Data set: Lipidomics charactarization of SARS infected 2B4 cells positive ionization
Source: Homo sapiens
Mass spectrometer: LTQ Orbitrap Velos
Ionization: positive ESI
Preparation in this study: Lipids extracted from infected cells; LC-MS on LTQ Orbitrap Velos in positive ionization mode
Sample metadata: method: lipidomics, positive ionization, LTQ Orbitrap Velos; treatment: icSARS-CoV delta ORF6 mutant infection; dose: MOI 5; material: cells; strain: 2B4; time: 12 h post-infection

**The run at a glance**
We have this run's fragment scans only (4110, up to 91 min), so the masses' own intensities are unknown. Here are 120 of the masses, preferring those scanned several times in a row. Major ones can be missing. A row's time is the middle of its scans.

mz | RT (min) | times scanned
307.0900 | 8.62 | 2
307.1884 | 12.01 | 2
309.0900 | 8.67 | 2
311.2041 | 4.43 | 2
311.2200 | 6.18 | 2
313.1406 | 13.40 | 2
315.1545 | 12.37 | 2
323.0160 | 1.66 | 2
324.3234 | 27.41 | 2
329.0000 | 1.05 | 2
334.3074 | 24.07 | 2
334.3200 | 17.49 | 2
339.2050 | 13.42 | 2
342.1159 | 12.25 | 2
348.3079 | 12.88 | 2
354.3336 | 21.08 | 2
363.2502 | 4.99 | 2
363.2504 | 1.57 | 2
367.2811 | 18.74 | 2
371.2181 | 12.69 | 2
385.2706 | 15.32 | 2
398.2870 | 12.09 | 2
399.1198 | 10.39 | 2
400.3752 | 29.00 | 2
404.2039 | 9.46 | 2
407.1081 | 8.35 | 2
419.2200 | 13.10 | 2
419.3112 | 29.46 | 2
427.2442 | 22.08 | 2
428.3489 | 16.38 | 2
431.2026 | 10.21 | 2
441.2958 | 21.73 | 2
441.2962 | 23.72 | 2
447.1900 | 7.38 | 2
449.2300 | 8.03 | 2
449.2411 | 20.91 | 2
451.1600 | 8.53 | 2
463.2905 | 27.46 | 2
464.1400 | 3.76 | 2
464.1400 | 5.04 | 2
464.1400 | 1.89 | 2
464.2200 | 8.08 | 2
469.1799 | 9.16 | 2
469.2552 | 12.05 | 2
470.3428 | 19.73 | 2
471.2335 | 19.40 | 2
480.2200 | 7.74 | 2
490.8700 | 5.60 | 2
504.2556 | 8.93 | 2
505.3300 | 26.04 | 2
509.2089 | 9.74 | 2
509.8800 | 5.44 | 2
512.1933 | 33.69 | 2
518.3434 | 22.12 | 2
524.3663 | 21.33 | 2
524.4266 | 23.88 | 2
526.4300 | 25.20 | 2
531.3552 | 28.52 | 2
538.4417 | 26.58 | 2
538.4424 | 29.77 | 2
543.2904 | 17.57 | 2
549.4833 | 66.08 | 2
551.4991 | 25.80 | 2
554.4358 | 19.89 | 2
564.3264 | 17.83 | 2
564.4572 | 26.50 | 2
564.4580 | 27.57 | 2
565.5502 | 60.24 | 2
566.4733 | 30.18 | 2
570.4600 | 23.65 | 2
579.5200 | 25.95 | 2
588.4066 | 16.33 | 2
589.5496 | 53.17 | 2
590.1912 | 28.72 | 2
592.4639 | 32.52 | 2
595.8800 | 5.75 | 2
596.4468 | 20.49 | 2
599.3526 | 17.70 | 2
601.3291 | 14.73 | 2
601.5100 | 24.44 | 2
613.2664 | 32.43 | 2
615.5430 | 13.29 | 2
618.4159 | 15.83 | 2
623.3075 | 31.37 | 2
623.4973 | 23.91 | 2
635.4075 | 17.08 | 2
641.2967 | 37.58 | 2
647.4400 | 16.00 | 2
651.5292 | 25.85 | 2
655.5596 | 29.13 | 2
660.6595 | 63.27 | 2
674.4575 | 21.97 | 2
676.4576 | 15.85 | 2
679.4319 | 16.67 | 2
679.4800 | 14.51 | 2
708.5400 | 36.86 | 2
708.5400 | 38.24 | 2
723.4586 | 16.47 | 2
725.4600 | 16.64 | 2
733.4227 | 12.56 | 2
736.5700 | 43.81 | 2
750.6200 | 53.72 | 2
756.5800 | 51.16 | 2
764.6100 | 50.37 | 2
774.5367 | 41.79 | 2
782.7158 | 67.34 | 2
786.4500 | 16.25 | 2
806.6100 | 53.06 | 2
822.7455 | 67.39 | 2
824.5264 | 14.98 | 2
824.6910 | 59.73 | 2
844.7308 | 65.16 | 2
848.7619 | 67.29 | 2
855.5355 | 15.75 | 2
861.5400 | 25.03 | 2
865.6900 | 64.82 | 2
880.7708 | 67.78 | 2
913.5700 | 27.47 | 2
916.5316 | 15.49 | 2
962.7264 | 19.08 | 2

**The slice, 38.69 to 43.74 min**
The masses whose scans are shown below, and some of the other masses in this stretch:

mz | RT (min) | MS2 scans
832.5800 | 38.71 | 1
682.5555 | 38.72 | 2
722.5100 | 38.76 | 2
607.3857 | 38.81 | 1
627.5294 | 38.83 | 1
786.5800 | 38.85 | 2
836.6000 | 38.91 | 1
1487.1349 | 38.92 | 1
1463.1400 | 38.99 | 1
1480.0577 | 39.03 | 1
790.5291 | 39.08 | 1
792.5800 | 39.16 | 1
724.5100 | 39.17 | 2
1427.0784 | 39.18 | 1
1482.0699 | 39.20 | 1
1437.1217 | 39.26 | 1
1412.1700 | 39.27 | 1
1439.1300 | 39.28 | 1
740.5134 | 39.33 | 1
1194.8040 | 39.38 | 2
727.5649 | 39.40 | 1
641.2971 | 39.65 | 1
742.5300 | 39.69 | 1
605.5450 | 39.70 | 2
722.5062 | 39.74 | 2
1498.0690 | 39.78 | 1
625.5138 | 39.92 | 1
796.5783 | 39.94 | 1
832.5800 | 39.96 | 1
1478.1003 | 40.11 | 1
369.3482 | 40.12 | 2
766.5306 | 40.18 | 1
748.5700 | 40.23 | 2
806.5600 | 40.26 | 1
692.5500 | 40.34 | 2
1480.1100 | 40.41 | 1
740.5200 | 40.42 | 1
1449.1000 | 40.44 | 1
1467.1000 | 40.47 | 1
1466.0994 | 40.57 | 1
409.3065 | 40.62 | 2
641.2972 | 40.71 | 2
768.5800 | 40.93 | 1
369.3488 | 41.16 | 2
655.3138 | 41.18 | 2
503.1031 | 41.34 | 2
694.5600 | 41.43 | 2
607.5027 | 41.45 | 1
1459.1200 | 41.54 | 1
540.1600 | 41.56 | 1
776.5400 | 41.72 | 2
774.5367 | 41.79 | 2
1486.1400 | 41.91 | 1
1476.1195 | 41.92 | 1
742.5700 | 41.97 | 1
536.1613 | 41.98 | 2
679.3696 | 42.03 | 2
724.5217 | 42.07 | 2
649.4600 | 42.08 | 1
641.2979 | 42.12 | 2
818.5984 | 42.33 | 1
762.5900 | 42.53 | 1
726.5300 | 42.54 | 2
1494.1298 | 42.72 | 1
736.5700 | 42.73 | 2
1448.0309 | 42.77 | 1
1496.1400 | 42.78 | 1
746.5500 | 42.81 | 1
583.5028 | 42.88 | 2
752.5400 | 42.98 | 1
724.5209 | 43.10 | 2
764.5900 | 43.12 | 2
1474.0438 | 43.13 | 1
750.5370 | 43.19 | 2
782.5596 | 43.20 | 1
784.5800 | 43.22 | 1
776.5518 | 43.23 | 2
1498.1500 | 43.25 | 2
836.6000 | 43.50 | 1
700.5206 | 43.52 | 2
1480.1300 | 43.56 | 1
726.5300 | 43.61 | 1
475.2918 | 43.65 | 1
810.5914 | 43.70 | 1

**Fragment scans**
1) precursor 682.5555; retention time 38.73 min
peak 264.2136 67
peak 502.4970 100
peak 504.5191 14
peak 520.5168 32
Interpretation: A weak lead: HexCer 34:1;O2, C40H77NO8, [M+H-H2O]+.
Assigned peaks: 264.2136 C13H30NO4+; 502.4970 C34H64NO+ (C6H12O6 lost)

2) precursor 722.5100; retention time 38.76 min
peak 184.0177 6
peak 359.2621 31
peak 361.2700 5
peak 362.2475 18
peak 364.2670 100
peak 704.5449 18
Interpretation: Ion formula probably C41H73NO7P+. A better scan would help confirm this.

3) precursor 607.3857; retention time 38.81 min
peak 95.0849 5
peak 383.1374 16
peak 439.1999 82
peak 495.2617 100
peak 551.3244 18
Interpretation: Likely formula C38H55O4P ([M+H]+, ion C38H56O4P+).
Assigned peaks: 95.0849 C7H11+; 383.1374 C22H24O4P+; 439.1999 C26H32O4P+ (C12H24 lost); 495.2617 C30H40O4P+ (C8H16 lost); 551.3244 C34H48O4P+ (C4H8 lost)
Candidates for C38H55O4P [M+H]+, with the chance of each: CC(C)(C)c1ccc(OP(=O)(Oc2ccc(C(C)(C)C)cc2C(C)(C)C)Oc2ccc(C(C)(C)C)cc2C(C)(C)C)cc1 (in silico) (0.16); (2-tert-butylphenyl) bis(2,4-ditert-butylphenyl) phosphate, CC(C)(C)c1ccc(OP(=O)(Oc2ccccc2C(C)(C)C)Oc2ccc(C(C)(C)C)cc2C(C)(C)C)c(C(C)(C)C)c1 (0.04); other (0.80)

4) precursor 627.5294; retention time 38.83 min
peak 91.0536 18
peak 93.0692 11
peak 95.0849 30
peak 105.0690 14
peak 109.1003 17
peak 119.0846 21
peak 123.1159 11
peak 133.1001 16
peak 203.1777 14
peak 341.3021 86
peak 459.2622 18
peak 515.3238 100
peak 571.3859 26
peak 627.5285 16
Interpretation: Ion formula probably C41H71O4+.
Assigned peaks: 91.0536 C7H7+; 93.0692 C7H9+; 95.0849 C7H11+; 105.0690 C8H9+; 109.1003 C8H13+; 119.0846 C9H11+; 123.1159 C9H15+; 133.1001 C10H13+; 203.1777 C15H23+; 341.3021 C21H41O3+; 627.5285 precursor

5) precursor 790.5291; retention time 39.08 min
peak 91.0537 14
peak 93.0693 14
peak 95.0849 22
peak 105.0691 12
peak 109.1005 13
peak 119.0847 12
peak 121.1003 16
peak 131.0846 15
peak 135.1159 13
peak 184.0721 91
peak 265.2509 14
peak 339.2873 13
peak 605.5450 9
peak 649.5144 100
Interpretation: Composition C45H77NO8P+; not identified further.
Assigned peaks: 91.0537 C7H7+; 93.0693 C7H9+; 95.0849 C7H11+; 105.0691 C8H9+; 109.1005 C8H13+; 119.0847 C9H11+; 121.1003 C9H13+; 131.0846 C10H11+; 135.1159 C10H15+; 184.0721 C5H15NO4P+; 265.2509 C18H33O+; 339.2873 C21H39O3+; 605.5450 C39H73O4+ (C6H4NO4P lost); 649.5144 C43H69O4+ (C2H8NO4P lost)

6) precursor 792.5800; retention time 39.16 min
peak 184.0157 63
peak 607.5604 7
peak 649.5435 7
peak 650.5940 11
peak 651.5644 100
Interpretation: Ion formula probably C46H83NO7P+. A better scan would help confirm this.

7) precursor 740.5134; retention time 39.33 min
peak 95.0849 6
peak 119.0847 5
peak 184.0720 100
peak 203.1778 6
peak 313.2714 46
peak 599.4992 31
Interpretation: Composition C41H75NO8P+; not identified further. Likely class: Glycerophospholipids.
Assigned peaks: 95.0849 C7H11+; 119.0847 C9H11+; 184.0720 C5H15NO4P+; 203.1778 C15H23+; 313.2714 C19H37O3+; 599.4992 C39H67O4+ (C2H8NO4P lost)

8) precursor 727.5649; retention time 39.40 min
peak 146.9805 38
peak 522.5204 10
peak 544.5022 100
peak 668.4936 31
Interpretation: Likely formula C39H81N2O6P ([M+Na]+, ion C39H81N2NaO6P+).
Assigned peaks: 146.9805 C2H5NaO4P+; 522.5204 C34H68NO2+; 668.4936 C36H72NNaO6P+ (C3H9N lost)

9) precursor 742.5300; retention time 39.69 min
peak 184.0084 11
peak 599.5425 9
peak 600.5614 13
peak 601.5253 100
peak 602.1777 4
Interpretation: Ion formula probably C39H78NNaO8P+. A better scan would help confirm this.
Assigned peaks: 600.5614 C38H75NNaO2+ (CH3O6P lost); 601.5253 C36H74O4P+ (C3H4NNaO4 lost)

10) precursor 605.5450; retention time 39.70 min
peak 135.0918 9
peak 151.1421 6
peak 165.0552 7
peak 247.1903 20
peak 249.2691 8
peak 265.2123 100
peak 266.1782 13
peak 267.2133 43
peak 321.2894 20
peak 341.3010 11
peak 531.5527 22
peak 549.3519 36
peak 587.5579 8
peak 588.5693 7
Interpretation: Ion formula probably C39H73O4+.

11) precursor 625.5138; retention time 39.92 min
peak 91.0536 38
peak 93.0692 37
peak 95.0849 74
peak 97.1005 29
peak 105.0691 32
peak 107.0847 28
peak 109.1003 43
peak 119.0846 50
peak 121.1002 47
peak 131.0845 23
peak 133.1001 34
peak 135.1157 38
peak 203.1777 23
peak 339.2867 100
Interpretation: Likely formula C41H70O5 ([M+H-H2O]+, ion C41H69O4+).
Assigned peaks: 91.0536 C7H7+; 93.0692 C7H9+; 95.0849 C7H11+; 97.1005 C7H13+; 105.0691 C8H9+; 107.0847 C8H11+; 109.1003 C8H13+; 119.0846 C9H11+; 121.1002 C9H13+; 131.0845 C10H11+; 133.1001 C10H13+; 135.1157 C10H15+; 203.1777 C15H23+; 339.2867 C21H39O3+

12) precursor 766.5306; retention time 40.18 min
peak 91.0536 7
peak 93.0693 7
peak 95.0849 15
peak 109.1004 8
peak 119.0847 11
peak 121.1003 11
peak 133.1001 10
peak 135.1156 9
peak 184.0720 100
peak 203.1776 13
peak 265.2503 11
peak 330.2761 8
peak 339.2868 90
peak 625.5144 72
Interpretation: Composition C43H77NO8P+; not identified further.
Assigned peaks: 91.0536 C7H7+; 93.0693 C7H9+; 95.0849 C7H11+; 109.1004 C8H13+; 119.0847 C9H11+; 121.1003 C9H13+; 133.1001 C10H13+; 135.1156 C10H15+; 184.0720 C5H15NO4P+; 203.1776 C15H23+; 265.2503 C18H33O+; 330.2761 C22H36NO+; 339.2868 C21H39O3+; 625.5144 C41H69O4+ (C2H8NO4P lost)

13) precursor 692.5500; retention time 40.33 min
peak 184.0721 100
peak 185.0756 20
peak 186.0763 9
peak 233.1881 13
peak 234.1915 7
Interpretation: Lipid: PC O-30:0 (C38H78NO7P, [M+H]+).
Assigned peaks: 184.0721 C5H15NO4P+; 233.1881 C16H25O+

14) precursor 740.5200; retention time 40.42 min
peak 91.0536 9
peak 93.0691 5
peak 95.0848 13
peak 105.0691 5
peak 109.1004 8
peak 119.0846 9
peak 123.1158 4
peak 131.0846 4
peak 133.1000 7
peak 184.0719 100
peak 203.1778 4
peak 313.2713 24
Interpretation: Composition C41H75NO8P+; not identified further.
Assigned peaks: 91.0536 C7H7+; 93.0691 C7H9+; 95.0848 C7H11+; 105.0691 C8H9+; 109.1004 C8H13+; 119.0846 C9H11+; 123.1158 C9H15+; 131.0846 C10H11+; 133.1000 C10H13+; 184.0719 C5H15NO4P+; 203.1778 C15H23+; 313.2713 C19H37O3+

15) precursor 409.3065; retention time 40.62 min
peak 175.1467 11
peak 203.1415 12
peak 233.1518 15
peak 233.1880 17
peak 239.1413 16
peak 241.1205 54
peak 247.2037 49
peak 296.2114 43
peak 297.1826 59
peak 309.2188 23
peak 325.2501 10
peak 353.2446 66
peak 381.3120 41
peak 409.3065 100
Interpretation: Likely formula C28H40O2 ([M+H]+, ion C28H41O2+).
Assigned peaks: 175.1467 C13H19+; 203.1415 C14H19O+; 233.1518 C15H21O2+ (C13H20 lost); 233.1880 C16H25O+ (C12H16O lost); 239.1413 C17H19O+ (C11H22O lost); 241.1205 C16H17O2+ (C12H24 lost); 247.2037 C17H27O+ (C11H14O lost); 296.2114 C21H28O+•; 297.1826 C20H25O2+ (C8H16 lost); 309.2188 C22H29O+ (C6H12O lost); 325.2501 C23H33O+ (C5H8O lost); 353.2446 C24H33O2+ (C4H8 lost); 381.3120 C27H41O+ (CO lost); 409.3065 precursor
Candidates for C28H40O2 [M+H]+, with the chance of each: CC(C)(C)C1=CC(=C2C=C(C(C)(C)C)C(=O)C(C(C)(C)C)=C2)C=C(C(C)(C)C)C1=O (0.32); CCCCC1=CC(=C2C=C(CCCC)C(=O)C(CCCC)=C2)C=C(CCCC)C1=O (0.07); CCC(C)C1=CC(=C2C=C(C(C)CC)C(=O)C(C(C)CC)=C2)C=C(C(C)CC)C1=O (0.06); CC(C)(C)C1=CC(=C2C=C(C(C)(C)C)C(=O)C(C(C)(C)C)=C2)C(=O)C(C(C)(C)C)=C1 (0.03); other (0.52)

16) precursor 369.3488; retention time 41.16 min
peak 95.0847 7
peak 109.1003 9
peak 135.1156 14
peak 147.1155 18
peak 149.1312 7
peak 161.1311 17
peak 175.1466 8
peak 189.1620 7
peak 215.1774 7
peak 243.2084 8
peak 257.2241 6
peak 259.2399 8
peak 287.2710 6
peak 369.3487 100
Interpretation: Composition C27H45+; not identified further. Likely class: Steroids and steroid derivatives.
Assigned peaks: 95.0847 C7H11+; 109.1003 C8H13+; 135.1156 C10H15+; 147.1155 C11H15+; 149.1312 C11H17+; 161.1311 C12H17+; 175.1466 C13H19+ (C14H26 lost); 189.1620 C14H21+ (C13H24 lost); 215.1774 C16H23+ (C11H22 lost); 243.2084 C18H27+ (C9H18 lost); 257.2241 C19H29+ (C8H16 lost); 259.2399 C19H31+ (C8H14 lost); 287.2710 C21H35+ (C6H10 lost); 369.3487 precursor

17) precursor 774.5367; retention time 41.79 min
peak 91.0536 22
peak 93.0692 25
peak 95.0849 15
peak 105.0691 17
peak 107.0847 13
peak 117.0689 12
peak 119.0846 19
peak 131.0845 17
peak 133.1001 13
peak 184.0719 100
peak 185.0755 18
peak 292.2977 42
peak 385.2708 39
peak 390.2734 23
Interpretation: Composition C45H77NO7P+; not identified further.
Assigned peaks: 91.0536 C7H7+; 93.0692 C7H9+; 95.0849 C7H11+; 105.0691 C8H9+; 107.0847 C8H11+; 117.0689 C9H9+; 119.0846 C9H11+; 131.0845 C10H11+; 133.1001 C10H13+; 184.0719 C5H15NO4P+; 292.2977 C20H38N+; 385.2708 C25H37O3+; 390.2734 C20H41NO4P+

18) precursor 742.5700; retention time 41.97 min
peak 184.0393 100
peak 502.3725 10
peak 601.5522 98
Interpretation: Ion formula probably C42H81NO7P+.

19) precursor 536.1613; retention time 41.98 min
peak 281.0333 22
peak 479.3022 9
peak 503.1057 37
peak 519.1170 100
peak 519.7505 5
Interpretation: Likely siloxane background ion. A better scan would help confirm this.

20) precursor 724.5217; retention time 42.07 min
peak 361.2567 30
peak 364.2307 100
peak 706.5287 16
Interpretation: Ion formula probably C41H75NO7P+. A better scan would help confirm this.

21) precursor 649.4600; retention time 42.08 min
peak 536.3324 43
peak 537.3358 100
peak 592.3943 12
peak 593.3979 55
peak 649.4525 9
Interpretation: Candidate ion formulas, none certain: C38H65O8+, score 0.30. Precursor loses C4H8 to 593.3979.

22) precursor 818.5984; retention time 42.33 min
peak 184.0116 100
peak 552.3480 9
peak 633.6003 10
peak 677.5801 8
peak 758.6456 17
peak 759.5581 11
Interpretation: Ion formula probably C48H85NO7P+. A better scan would help confirm this.

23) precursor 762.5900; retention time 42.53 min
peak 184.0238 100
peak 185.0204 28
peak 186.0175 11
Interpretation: Ion formula probably C42H85NO8P+. A better scan would help confirm this.

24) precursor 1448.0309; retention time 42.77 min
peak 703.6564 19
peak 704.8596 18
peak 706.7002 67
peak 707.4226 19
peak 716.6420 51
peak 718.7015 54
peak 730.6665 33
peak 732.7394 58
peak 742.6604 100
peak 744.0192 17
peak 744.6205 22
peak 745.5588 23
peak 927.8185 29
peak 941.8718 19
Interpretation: Composition C82H149N2O14P2+; not identified further. This ion alone may not settle the call. Some main peaks are unassigned, so the spectrum may be mixed.

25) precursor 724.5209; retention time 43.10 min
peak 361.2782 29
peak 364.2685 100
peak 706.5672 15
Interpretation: Ion formula probably C41H75NO7P+.

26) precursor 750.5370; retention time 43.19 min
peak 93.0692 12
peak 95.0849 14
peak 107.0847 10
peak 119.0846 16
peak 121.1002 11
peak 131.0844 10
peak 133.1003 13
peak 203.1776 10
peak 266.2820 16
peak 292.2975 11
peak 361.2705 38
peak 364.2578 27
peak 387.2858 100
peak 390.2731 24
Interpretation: Composition C43H77NO7P+; not identified further.
Assigned peaks: 93.0692 C7H9+; 95.0849 C7H11+; 107.0847 C8H11+; 119.0846 C9H11+; 121.1002 C9H13+; 131.0844 C10H11+; 133.1003 C10H13+; 203.1776 C15H23+; 266.2820 C18H36N+; 292.2975 C20H38N+; 361.2705 C23H37O3+; 364.2578 C18H39NO4P+; 387.2858 C25H39O3+; 390.2731 C20H41NO4P+

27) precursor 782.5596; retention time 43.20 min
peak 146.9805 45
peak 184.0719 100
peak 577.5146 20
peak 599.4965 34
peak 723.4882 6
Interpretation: Composition C42H82NNaO8P+; not identified further. Likely class: Glycerophospholipids.
Assigned peaks: 146.9805 C2H5NaO4P+; 723.4882 C39H73NaO8P+ (C3H9N lost)

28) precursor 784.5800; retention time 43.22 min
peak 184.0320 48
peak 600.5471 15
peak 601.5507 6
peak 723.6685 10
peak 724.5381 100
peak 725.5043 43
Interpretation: A weak lead: PC 36:3, C44H82NO8P, [M+H]+. A better scan would help confirm this.
Assigned peaks: 600.5471 C43H70N+; 724.5381 C42H77O7P+•; 725.5043 C41H74O8P+ (C3H9N lost)

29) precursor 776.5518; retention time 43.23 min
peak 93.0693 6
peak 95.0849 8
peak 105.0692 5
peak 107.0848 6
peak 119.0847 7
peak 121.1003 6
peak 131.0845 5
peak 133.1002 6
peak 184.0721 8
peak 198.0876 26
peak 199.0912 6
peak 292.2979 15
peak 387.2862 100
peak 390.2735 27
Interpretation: Composition C45H79NO7P+; not identified further.
Assigned peaks: 93.0693 C7H9+; 95.0849 C7H11+; 105.0692 C8H9+; 107.0848 C8H11+; 119.0847 C9H11+; 121.1003 C9H13+; 131.0845 C10H11+; 133.1002 C10H13+; 184.0721 C5H15NO4P+; 198.0876 C6H17NO4P+; 292.2979 C20H38N+; 387.2862 C25H39O3+; 390.2735 C20H41NO4P+

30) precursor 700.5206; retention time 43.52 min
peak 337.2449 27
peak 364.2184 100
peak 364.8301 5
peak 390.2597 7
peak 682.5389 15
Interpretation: Composition C39H75NO7P+; not identified further. A better scan would help confirm this.

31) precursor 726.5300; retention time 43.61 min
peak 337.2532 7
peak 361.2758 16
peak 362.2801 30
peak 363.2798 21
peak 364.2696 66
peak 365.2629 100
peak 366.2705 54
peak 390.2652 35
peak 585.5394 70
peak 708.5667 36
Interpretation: Ion formula probably C41H75NO7P+. What was isolated is the M+2 isotope of that ion.

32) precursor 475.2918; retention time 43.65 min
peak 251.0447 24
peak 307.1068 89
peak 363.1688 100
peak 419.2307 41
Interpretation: Likely formula C28H43O4P ([M+H]+, ion C28H44O4P+).
Assigned peaks: 251.0447 C12H12O4P+; 307.1068 C16H20O4P+ (C12H24 lost); 363.1688 C20H28O4P+ (C8H16 lost); 419.2307 C24H36O4P+ (C4H8 lost)
Candidates for C28H43O4P [M+H]+, with the chance of each: bis(2,4-ditert-butylphenyl) hydrogen phosphate, CC(C)(C)c1ccc(OP(=O)(O)Oc2ccc(C(C)(C)C)cc2C(C)(C)C)c(C(C)(C)C)c1 (0.36); other (0.64)

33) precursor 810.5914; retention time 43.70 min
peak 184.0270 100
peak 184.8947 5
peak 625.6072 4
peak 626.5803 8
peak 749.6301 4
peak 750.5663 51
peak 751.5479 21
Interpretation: Ion formula probably C46H85NO8P+.
Assigned peaks: 184.0270 C8H9O3P+•; 625.6072 C40H81O4+ (C6H4NO4P lost); 626.5803 C42H76NO2+ (C4H9O6P lost); 751.5479 C43H78NO7P+•

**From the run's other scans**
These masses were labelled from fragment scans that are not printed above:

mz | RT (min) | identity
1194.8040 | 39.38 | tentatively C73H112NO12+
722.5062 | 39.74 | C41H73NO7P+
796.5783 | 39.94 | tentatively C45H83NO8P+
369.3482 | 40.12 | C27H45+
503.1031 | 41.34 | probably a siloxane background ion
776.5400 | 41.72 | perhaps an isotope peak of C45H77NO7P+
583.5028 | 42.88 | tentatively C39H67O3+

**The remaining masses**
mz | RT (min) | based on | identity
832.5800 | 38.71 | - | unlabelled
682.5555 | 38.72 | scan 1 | tentatively HexCer 34:1;O2, C40H77NO8 [M+H-H2O]+
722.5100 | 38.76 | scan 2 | tentatively C41H73NO7P+
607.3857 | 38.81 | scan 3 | probably C38H55O4P [M+H]+
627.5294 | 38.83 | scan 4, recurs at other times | tentatively C41H71O4+ (perhaps background, or a peak's tail)
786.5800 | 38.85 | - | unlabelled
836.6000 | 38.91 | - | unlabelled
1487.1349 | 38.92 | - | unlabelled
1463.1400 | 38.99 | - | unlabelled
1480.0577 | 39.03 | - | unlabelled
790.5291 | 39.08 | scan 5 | C45H77NO8P+
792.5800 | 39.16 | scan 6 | tentatively C46H83NO7P+
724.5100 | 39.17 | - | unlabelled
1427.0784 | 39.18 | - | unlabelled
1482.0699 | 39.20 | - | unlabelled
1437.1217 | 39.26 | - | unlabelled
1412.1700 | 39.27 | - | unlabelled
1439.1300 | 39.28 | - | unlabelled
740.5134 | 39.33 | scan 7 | C41H75NO8P+
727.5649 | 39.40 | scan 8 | probably C39H81N2O6P [M+Na]+
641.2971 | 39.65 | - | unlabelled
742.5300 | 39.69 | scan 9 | tentatively C39H78NNaO8P+
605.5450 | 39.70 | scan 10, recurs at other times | tentatively C39H73O4+ (perhaps background, or a peak's tail)
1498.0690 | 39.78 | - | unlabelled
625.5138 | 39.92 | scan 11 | probably C41H70O5 [M+H-H2O]+
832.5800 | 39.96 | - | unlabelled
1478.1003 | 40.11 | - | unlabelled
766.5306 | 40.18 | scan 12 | C43H77NO8P+
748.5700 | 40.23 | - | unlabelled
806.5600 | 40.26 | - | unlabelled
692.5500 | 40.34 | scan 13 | PC O-30:0, C38H78NO7P [M+H]+
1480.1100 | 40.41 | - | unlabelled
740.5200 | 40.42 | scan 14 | C41H75NO8P+
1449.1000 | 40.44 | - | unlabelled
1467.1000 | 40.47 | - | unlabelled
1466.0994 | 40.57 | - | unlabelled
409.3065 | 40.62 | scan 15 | probably C28H40O2 [M+H]+
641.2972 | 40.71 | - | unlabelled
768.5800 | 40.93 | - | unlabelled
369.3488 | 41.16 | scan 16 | C27H45+
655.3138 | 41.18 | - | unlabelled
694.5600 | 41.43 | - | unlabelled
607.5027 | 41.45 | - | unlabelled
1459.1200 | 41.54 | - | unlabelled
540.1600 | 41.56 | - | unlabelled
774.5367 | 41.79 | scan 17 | C45H77NO7P+
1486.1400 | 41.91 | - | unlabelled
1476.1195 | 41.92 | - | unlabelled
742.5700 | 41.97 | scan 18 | tentatively C42H81NO7P+
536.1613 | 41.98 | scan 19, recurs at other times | probably a siloxane background ion (perhaps background, or a peak's tail)
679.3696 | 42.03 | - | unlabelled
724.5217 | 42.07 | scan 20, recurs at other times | tentatively C41H75NO7P+ (perhaps background, or a peak's tail)
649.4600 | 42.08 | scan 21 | unlabelled
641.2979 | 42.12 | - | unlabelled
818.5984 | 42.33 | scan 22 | tentatively C48H85NO7P+
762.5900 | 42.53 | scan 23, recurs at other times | tentatively C42H85NO8P+ (perhaps background, or a peak's tail)
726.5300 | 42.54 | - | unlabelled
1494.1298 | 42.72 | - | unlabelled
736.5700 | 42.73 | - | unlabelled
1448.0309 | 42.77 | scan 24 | probably C82H149N2O14P2+ (the spectrum may be mixed)
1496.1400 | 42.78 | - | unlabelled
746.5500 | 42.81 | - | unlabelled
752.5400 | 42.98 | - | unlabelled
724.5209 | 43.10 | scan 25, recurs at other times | tentatively C41H75NO7P+ (perhaps background, or a peak's tail)
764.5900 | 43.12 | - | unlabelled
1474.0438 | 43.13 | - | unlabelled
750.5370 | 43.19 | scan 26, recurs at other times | C43H77NO7P+ (perhaps background, or a peak's tail)
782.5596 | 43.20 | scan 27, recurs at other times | C42H82NNaO8P+ (perhaps background, or a peak's tail)
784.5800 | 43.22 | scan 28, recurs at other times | tentatively PC 36:3, C44H82NO8P [M+H]+ (perhaps background, or a peak's tail)
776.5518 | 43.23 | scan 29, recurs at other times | C45H79NO7P+ (perhaps background, or a peak's tail)
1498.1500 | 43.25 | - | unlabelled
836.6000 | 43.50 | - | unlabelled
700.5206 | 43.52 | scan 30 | probably C39H75NO7P+
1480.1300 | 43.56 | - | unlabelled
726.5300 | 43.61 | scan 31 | perhaps an isotope peak of C41H75NO7P+
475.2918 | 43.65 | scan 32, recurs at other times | probably C28H43O4P [M+H]+ (perhaps background, or a peak's tail)
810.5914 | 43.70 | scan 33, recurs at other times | tentatively C46H85NO8P+ (perhaps background, or a peak's tail)